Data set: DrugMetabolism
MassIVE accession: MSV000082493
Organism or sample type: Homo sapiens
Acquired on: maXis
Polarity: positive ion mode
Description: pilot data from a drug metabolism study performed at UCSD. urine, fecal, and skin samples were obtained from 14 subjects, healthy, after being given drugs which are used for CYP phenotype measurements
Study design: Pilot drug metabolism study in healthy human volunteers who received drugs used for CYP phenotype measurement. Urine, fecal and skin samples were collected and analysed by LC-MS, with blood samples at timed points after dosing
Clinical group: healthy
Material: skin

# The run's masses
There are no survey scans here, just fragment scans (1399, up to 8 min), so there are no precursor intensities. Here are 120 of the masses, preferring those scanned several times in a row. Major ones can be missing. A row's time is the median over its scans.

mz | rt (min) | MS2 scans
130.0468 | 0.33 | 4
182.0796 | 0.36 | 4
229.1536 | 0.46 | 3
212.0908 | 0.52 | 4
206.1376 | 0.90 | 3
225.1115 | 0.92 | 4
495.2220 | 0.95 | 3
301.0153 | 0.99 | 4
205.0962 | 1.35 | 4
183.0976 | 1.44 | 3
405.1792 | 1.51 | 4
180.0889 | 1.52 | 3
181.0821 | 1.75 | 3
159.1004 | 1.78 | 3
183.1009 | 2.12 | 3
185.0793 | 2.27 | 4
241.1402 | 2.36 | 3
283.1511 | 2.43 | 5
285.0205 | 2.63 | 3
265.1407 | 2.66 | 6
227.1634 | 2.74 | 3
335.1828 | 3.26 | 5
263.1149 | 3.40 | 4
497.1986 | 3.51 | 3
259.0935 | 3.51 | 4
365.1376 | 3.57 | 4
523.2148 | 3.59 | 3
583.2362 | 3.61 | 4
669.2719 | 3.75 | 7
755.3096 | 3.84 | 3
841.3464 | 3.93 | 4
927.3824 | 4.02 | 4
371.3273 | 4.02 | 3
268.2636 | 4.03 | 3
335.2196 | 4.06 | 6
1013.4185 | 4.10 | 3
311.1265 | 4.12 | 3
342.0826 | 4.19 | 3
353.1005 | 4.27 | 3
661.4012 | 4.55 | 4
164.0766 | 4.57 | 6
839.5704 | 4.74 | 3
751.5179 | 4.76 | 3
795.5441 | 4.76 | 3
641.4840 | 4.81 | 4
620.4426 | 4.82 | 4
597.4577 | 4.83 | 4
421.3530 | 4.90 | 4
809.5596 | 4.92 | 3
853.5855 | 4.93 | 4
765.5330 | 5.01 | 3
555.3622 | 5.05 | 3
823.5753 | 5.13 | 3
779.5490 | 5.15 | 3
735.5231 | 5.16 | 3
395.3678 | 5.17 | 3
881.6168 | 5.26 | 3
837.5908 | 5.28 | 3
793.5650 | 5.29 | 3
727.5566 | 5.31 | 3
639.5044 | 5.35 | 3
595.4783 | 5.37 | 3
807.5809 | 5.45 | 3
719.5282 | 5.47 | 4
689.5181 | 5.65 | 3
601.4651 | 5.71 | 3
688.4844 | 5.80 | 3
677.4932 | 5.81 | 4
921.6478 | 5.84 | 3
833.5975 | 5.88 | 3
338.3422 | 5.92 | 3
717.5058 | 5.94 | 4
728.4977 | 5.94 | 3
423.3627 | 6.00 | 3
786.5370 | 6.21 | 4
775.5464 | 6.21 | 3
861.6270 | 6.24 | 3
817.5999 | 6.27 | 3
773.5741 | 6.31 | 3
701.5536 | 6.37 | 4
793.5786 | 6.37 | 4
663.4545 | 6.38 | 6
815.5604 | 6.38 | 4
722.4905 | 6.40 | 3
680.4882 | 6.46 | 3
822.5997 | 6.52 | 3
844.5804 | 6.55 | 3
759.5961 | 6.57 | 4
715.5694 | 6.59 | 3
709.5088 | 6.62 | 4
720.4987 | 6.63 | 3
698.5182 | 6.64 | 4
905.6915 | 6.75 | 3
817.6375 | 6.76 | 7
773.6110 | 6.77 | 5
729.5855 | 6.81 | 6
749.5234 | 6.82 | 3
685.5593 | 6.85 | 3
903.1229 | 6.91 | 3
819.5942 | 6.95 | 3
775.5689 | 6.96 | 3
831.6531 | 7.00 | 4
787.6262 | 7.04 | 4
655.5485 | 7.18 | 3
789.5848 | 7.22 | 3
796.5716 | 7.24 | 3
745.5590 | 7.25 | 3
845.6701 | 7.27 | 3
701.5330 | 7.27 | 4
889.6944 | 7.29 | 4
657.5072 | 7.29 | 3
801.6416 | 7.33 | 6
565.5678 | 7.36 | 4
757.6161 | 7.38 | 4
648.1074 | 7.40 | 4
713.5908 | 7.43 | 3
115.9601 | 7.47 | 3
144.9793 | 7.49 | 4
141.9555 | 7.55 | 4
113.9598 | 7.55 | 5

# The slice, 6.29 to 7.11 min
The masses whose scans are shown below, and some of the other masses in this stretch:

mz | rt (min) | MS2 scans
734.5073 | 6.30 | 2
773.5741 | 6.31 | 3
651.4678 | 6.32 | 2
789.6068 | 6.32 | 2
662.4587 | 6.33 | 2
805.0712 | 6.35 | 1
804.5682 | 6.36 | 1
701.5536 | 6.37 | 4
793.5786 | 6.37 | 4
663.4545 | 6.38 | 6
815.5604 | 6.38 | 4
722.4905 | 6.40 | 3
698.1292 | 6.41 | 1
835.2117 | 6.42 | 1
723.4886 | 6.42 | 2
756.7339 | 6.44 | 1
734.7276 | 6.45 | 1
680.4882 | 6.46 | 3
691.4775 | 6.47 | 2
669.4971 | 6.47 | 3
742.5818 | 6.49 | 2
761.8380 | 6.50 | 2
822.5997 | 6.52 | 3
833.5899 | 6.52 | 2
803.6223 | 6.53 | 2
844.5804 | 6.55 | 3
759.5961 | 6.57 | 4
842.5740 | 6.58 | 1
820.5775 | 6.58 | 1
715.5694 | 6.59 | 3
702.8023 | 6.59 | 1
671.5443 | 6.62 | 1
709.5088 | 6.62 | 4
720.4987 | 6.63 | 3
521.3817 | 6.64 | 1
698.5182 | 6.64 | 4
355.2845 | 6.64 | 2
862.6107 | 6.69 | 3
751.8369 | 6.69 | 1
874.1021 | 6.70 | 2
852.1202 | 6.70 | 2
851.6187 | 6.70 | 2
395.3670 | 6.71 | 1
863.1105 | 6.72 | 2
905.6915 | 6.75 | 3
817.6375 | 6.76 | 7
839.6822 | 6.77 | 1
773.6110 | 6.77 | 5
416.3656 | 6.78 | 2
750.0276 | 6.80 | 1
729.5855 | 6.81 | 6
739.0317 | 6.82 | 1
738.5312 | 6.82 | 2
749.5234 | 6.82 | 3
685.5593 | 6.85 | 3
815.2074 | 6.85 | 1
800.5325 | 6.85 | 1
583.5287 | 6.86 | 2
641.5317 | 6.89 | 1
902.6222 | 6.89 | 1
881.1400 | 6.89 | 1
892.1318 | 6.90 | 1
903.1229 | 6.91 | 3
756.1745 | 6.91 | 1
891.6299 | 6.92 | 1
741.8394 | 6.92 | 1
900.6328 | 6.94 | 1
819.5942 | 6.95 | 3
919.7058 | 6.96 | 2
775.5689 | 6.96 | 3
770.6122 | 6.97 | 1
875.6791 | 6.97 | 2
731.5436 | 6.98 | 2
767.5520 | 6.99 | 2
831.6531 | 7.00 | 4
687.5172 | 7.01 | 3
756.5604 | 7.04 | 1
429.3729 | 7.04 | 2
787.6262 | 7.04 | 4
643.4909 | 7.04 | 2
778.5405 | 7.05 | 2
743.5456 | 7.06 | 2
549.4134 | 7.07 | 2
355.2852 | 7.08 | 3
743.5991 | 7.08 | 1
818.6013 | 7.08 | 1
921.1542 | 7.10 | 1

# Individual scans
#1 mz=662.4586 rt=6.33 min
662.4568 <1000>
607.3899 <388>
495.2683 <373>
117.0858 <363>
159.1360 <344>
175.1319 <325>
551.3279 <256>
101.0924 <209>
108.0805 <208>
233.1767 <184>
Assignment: Fragments with one fitting formula: 108.0805 C7H10N+. No formula scored well. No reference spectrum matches.

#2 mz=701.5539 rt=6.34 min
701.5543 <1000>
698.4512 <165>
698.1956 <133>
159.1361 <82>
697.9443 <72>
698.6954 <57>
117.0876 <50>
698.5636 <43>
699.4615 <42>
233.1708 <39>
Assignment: Tentative composition C40H77O9+. This ion alone may not settle the call.

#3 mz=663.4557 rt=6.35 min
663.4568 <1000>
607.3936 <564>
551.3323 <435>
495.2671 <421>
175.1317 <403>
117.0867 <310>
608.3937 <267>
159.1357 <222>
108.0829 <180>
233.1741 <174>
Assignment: [M+H]+ of C42H63O4P; a weak lead is Tris(2,4-di-tert-butylphenyl)phosphate, CC(C)(C)c1ccc(OP(=O)(Oc2ccc(C(C)(C)C)cc2C(C)(C)C)Oc2ccc(C(C)(C)C)cc2C(C)(C)C)c(C(C)(C)C)c1 or something close to it.

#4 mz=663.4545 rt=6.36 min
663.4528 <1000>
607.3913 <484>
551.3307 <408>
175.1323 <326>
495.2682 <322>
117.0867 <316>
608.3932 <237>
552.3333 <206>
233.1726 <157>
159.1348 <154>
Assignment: [M+H]+ of C42H63O4P; a weak lead is Tris(2,4-di-tert-butylphenyl)phosphate, CC(C)(C)c1ccc(OP(=O)(Oc2ccc(C(C)(C)C)cc2C(C)(C)C)Oc2ccc(C(C)(C)C)cc2C(C)(C)C)c(C(C)(C)C)c1 or something close to it.

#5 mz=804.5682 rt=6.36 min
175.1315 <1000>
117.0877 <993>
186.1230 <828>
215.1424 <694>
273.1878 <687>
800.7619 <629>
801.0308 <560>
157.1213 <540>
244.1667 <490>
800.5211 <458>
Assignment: Tentative composition C45H79N3O7P+. This ion alone may not settle the call. Estimated probability 0.56.
Peaks: 157.1213 = C9H17O2+; 175.1315 = C9H19O3+; 186.1230 = C8H16N3O2+; 215.1424 = C15H19O+

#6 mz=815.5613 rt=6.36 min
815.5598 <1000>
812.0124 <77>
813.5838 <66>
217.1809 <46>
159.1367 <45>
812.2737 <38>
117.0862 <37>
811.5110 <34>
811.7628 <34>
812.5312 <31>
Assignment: Tentative composition C46H81NaO8P+. This ion alone may not settle the call.

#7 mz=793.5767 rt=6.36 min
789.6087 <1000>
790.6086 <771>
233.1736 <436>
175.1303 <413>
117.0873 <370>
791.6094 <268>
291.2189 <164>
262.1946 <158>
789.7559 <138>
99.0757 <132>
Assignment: Tentative composition C44H83NaO8P+. This ion alone may not settle the call. Some main peaks are unassigned, so the spectrum may be mixed.

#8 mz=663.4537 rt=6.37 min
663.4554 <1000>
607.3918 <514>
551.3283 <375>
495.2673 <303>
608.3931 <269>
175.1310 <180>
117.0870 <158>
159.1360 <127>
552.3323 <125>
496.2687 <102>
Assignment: [M+H]+ of C42H63O4P. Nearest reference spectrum Tris(2,4-di-tert-butylphenyl)phosphate, c1cc(C(C)(C)C)cc(C(C)(C)C)c1OP(=O)(Oc1ccc(C(C)(C)C)cc1C(C)(C)C)Oc1ccc(C(C)(C)C)cc1C(C)(C)C; the fit is partial, so an isomer is as likely.
Peaks: 495.2673 = C30H40O4P+; 551.3283 = C34H48O4P+; 607.3918 = C38H56O4P+ loss of C4H8; 663.4554 = precursor

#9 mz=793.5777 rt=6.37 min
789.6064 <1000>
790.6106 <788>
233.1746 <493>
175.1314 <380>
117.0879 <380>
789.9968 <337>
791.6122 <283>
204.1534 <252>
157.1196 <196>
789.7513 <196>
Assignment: Tentative composition C46H82O8P+. This ion alone may not settle the call. Some main peaks are unassigned, so the spectrum may be mixed.

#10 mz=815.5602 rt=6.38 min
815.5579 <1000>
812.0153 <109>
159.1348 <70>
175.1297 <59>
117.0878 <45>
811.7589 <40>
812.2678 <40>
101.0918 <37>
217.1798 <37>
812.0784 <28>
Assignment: Tentative composition C46H81NaO8P+. This ion alone may not settle the call.

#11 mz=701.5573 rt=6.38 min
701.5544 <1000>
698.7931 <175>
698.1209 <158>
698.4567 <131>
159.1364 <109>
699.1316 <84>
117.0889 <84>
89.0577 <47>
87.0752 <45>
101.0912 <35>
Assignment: Tentative composition C40H77O9+. This ion alone may not settle the call.

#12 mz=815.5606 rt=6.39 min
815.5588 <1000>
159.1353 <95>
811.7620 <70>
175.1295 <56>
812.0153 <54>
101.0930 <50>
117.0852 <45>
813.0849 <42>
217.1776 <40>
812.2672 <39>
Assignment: Tentative composition C46H81NaO8P+. This ion alone may not settle the call.

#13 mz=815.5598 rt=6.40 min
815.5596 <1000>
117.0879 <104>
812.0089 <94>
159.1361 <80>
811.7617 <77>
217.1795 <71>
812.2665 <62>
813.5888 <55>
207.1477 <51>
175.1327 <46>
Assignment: Tentative composition C46H81NaO8P+. This ion alone may not settle the call.

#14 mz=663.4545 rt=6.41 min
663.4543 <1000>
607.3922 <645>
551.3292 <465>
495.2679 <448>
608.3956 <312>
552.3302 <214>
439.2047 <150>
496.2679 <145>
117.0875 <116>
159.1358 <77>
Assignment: [M+H]+, C42H63O4P, c1cc(C(C)(C)C)cc(C(C)(C)C)c1OP(=O)(Oc1ccc(C(C)(C)C)cc1C(C)(C)C)Oc1ccc(C(C)(C)C)cc1C(C)(C)C, Tris(2,4-di-tert-butylphenyl)phosphate [level 2].
Peaks: 439.2047 = C26H32O4P+; 495.2679 = C30H40O4P+; 551.3292 = C34H48O4P+; 607.3922 = C38H56O4P+ loss of C4H8; 663.4543 = precursor

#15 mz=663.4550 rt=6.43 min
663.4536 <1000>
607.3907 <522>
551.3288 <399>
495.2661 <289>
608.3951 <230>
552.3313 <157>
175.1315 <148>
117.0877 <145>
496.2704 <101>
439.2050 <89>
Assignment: [M+H]+ of C42H63O4P. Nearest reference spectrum Tris(2,4-di-tert-butylphenyl)phosphate, CC(C)(C)c1ccc(OP(=O)(Oc2ccc(C(C)(C)C)cc2C(C)(C)C)Oc2ccc(C(C)(C)C)cc2C(C)(C)C)c(C(C)(C)C)c1; the fit is partial, so an isomer is as likely.
Peaks: 439.2050 = C26H32O4P+; 495.2661 = C30H40O4P+; 551.3288 = C34H48O4P+; 607.3907 = C38H56O4P+ loss of C4H8; 663.4536 = precursor

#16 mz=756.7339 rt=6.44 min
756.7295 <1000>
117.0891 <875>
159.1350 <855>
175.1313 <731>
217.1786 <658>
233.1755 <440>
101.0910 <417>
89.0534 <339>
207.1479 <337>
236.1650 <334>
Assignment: Ranked ion formulas (unconfirmed): C49H94N3O2+, score 0.35. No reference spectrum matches.

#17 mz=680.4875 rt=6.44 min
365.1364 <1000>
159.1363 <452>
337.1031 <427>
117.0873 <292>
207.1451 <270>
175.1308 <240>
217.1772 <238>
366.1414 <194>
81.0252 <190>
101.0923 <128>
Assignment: Tentative composition C42H67NO4P+. This scan alone may not settle the call.

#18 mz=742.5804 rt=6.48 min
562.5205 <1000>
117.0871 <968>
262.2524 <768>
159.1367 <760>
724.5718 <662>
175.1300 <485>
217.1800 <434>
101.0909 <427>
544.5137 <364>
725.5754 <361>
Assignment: Ion C42H80NO9+, likely [M+H]+ of C42H79NO9; structure open. Estimated probability 0.90. Class: Sphingolipids.
Peaks: 159.1367 = C9H19O2+; 217.1800 = C12H25O3+; 262.2524 = C18H32N+; 562.5205 = C36H68NO3+; 724.5718 = C42H78NO8+ loss of H2O

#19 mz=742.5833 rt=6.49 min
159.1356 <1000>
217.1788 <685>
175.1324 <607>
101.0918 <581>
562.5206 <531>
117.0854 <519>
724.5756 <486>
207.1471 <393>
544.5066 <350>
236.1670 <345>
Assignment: Ion C42H80NO9+, likely [M+H]+ of C42H79NO9; structure open. Estimated probability 0.90.
Peaks: 159.1356 = C9H19O2+; 175.1324 = C9H19O3+; 217.1788 = C12H25O3+; 544.5066 = C36H66NO2+; 562.5206 = C36H68NO3+; 724.5756 = C42H78NO8+ loss of H2O

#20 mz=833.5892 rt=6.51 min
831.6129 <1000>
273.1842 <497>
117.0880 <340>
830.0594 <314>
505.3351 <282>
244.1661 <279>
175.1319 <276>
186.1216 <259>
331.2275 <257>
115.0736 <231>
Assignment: Tentative composition C48H83NO8P+. What was isolated is the M+1 isotope of that ion.

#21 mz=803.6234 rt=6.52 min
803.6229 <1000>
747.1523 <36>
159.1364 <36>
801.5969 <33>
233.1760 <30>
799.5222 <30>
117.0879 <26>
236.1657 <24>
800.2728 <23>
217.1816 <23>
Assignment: Tentative composition C44H88N2O8P+. This ion alone may not settle the call.

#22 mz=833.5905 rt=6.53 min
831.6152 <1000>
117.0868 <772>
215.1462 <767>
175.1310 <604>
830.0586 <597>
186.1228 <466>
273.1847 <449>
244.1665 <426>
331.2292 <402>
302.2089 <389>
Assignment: Tentative composition C48H83NO8P+. What was isolated is the M+1 isotope of that ion. Estimated probability 0.64.

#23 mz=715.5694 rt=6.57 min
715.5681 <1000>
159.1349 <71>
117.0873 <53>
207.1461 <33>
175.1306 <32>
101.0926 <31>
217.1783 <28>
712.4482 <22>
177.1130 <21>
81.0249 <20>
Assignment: Tentative composition C44H76NO6+. What was isolated is the M+1 isotope of that ion.

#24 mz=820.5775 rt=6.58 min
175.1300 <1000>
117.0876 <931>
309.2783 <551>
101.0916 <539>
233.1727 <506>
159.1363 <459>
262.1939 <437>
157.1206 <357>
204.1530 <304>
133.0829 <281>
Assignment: No formula scored well. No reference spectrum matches.

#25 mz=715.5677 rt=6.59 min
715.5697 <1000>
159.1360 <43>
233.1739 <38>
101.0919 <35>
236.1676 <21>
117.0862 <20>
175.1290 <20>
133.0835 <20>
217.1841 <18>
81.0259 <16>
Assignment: Tentative composition C44H76NO6+. What was isolated is the M+1 isotope of that ion.

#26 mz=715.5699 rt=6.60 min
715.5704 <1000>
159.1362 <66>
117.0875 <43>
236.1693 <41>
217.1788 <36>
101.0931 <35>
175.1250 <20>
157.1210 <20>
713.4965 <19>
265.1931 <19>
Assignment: Tentative composition C44H76NO6+. What was isolated is the M+1 isotope of that ion.

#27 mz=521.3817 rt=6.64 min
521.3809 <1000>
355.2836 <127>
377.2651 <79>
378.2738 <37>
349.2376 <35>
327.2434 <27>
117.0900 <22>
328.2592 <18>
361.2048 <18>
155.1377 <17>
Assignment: Tentative composition C29H54NaO6+.
Peaks: 117.0900 = C6H13O2+; 377.2651 = C21H38NaO4+; 521.3809 = precursor

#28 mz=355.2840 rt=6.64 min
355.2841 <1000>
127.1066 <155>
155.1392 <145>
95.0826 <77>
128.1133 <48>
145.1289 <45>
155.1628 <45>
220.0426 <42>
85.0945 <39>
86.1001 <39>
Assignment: Tentative composition C21H39O4+. This scan alone may not settle the call.

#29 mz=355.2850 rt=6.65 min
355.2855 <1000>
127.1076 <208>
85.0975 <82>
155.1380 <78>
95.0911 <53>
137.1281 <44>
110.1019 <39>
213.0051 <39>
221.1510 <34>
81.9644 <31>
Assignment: Tentative composition C21H39O4+. This scan alone may not settle the call.

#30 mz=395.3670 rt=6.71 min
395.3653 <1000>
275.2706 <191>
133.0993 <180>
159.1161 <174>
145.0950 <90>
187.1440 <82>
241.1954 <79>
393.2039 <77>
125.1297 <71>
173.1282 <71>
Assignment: Tentative composition C29H47+. This scan alone may not settle the call.

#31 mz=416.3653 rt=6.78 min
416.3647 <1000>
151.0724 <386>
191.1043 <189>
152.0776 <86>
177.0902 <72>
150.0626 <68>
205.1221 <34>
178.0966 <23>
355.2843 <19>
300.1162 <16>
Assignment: Ranked ion formulas (unconfirmed): C26H46N3O+, score 0.10. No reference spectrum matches.

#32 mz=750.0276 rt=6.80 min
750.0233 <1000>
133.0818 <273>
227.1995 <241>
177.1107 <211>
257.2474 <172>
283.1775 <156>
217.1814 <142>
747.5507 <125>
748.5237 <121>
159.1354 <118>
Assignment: No formula scored well. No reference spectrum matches.

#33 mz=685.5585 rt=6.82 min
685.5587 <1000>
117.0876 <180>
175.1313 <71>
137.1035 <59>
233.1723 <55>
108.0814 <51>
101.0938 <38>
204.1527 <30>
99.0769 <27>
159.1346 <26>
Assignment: Fragments with one fitting formula: 108.0814 C7H10N+. No formula scored well. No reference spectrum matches.

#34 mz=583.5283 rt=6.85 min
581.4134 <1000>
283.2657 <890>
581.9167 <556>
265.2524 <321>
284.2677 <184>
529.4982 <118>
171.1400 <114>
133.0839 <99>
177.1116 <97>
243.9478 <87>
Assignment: Tentative composition C36H71O5+. Some main peaks are unassigned, so the spectrum may be mixed.

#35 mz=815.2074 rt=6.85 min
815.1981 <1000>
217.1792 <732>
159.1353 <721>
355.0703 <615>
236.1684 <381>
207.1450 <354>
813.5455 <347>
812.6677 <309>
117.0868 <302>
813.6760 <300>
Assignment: Likely siloxane background ion. This scan alone may not settle the call. Estimated probability 0.93.

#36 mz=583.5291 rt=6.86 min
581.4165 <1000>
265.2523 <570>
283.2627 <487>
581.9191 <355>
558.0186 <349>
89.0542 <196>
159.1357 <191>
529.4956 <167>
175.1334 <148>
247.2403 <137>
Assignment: Tentative composition C36H71O5+. Some main peaks are unassigned, so the spectrum may be mixed.

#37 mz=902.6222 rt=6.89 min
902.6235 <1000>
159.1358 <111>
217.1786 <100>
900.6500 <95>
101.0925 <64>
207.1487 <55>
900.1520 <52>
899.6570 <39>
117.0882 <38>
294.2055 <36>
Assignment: No formula scored well. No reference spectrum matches.

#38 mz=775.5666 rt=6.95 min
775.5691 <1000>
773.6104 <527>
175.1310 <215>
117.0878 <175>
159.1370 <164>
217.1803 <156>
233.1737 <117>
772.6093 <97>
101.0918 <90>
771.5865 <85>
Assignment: Tentative composition C44H80NaO9+. This ion alone may not settle the call.

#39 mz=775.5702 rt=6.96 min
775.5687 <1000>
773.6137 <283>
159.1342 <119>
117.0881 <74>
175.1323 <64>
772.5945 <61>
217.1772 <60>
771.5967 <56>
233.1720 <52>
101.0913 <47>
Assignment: Tentative composition C44H80NaO9+. This ion alone may not settle the call.

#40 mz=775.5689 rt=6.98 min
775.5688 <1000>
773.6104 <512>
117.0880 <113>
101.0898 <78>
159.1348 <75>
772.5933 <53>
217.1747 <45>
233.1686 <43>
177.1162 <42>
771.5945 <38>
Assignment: Tentative composition C44H80NaO9+. This ion alone may not settle the call.

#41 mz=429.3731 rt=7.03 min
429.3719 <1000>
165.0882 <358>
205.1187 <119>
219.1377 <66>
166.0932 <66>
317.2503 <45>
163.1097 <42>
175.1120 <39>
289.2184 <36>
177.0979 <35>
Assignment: Tentative composition C29H49O2+.

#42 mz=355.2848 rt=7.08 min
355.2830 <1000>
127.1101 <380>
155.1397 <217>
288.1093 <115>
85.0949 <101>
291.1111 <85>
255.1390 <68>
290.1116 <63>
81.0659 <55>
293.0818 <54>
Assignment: Tentative composition C21H39O4+.

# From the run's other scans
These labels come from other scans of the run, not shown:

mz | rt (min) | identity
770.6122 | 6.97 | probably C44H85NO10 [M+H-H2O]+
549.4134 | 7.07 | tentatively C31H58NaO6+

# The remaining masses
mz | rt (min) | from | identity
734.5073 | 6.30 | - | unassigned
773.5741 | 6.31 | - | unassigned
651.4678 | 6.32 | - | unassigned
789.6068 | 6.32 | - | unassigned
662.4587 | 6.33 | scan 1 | unassigned
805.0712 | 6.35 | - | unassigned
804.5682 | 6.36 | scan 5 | tentatively C45H79N3O7P+
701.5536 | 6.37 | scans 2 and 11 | tentatively C40H77O9+
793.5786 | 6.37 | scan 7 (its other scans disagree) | tentatively C44H83NaO8P+ (the spectrum may be mixed)
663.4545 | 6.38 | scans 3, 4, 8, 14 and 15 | putatively Tris(2,4-di-tert-butylphenyl)phosphate, C42H63O4P [M+H]+, usually a lab contaminant
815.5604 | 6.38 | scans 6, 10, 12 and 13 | tentatively C46H81NaO8P+
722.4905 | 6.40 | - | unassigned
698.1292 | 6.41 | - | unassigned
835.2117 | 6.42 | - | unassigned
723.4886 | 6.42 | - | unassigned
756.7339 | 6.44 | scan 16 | unassigned
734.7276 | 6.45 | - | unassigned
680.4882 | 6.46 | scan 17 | tentatively C42H67NO4P+
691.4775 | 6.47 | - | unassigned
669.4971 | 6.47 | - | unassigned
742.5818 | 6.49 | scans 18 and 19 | probably C42H79NO9 [M+H]+
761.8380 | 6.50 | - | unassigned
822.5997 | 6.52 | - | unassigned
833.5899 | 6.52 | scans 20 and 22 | perhaps an isotope peak of C48H83NO8P+
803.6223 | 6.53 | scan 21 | tentatively C44H88N2O8P+
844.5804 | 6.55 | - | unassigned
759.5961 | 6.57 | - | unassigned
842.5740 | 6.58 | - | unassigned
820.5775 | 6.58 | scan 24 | unassigned
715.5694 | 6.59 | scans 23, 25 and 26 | perhaps an isotope peak of C44H76NO6+
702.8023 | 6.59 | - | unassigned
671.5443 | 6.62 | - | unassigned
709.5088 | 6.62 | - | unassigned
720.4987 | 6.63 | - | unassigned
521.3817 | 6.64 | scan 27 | tentatively C29H54NaO6+
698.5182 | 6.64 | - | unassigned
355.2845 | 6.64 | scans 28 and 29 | tentatively C21H39O4+
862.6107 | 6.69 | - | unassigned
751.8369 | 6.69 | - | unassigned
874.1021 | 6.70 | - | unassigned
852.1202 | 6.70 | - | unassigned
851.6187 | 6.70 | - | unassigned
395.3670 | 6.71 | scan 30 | tentatively C29H47+
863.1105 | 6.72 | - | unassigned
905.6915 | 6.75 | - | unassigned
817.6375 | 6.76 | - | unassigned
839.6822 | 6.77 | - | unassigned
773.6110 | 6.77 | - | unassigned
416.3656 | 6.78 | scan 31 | unassigned
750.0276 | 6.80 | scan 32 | unassigned
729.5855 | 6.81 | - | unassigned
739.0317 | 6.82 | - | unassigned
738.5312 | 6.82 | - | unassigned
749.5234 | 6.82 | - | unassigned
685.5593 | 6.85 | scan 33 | unassigned
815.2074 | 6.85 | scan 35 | probably a siloxane background ion
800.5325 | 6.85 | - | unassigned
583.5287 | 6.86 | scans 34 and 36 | tentatively C36H71O5+ (the spectrum may be mixed)
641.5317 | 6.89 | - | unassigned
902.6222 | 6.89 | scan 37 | unassigned
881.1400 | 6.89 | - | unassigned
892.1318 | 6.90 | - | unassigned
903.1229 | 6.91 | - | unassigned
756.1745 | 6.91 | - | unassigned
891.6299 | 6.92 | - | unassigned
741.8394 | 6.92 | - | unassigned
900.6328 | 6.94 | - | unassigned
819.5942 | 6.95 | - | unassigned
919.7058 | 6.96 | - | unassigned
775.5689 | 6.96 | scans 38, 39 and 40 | tentatively C44H80NaO9+
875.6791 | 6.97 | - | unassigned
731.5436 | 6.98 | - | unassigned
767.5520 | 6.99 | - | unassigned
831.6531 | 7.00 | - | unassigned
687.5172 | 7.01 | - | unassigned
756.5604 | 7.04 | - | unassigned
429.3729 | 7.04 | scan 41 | tentatively C29H49O2+
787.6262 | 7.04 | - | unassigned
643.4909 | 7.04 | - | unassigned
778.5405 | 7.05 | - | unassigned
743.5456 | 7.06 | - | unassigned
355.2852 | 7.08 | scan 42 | tentatively C21H39O4+
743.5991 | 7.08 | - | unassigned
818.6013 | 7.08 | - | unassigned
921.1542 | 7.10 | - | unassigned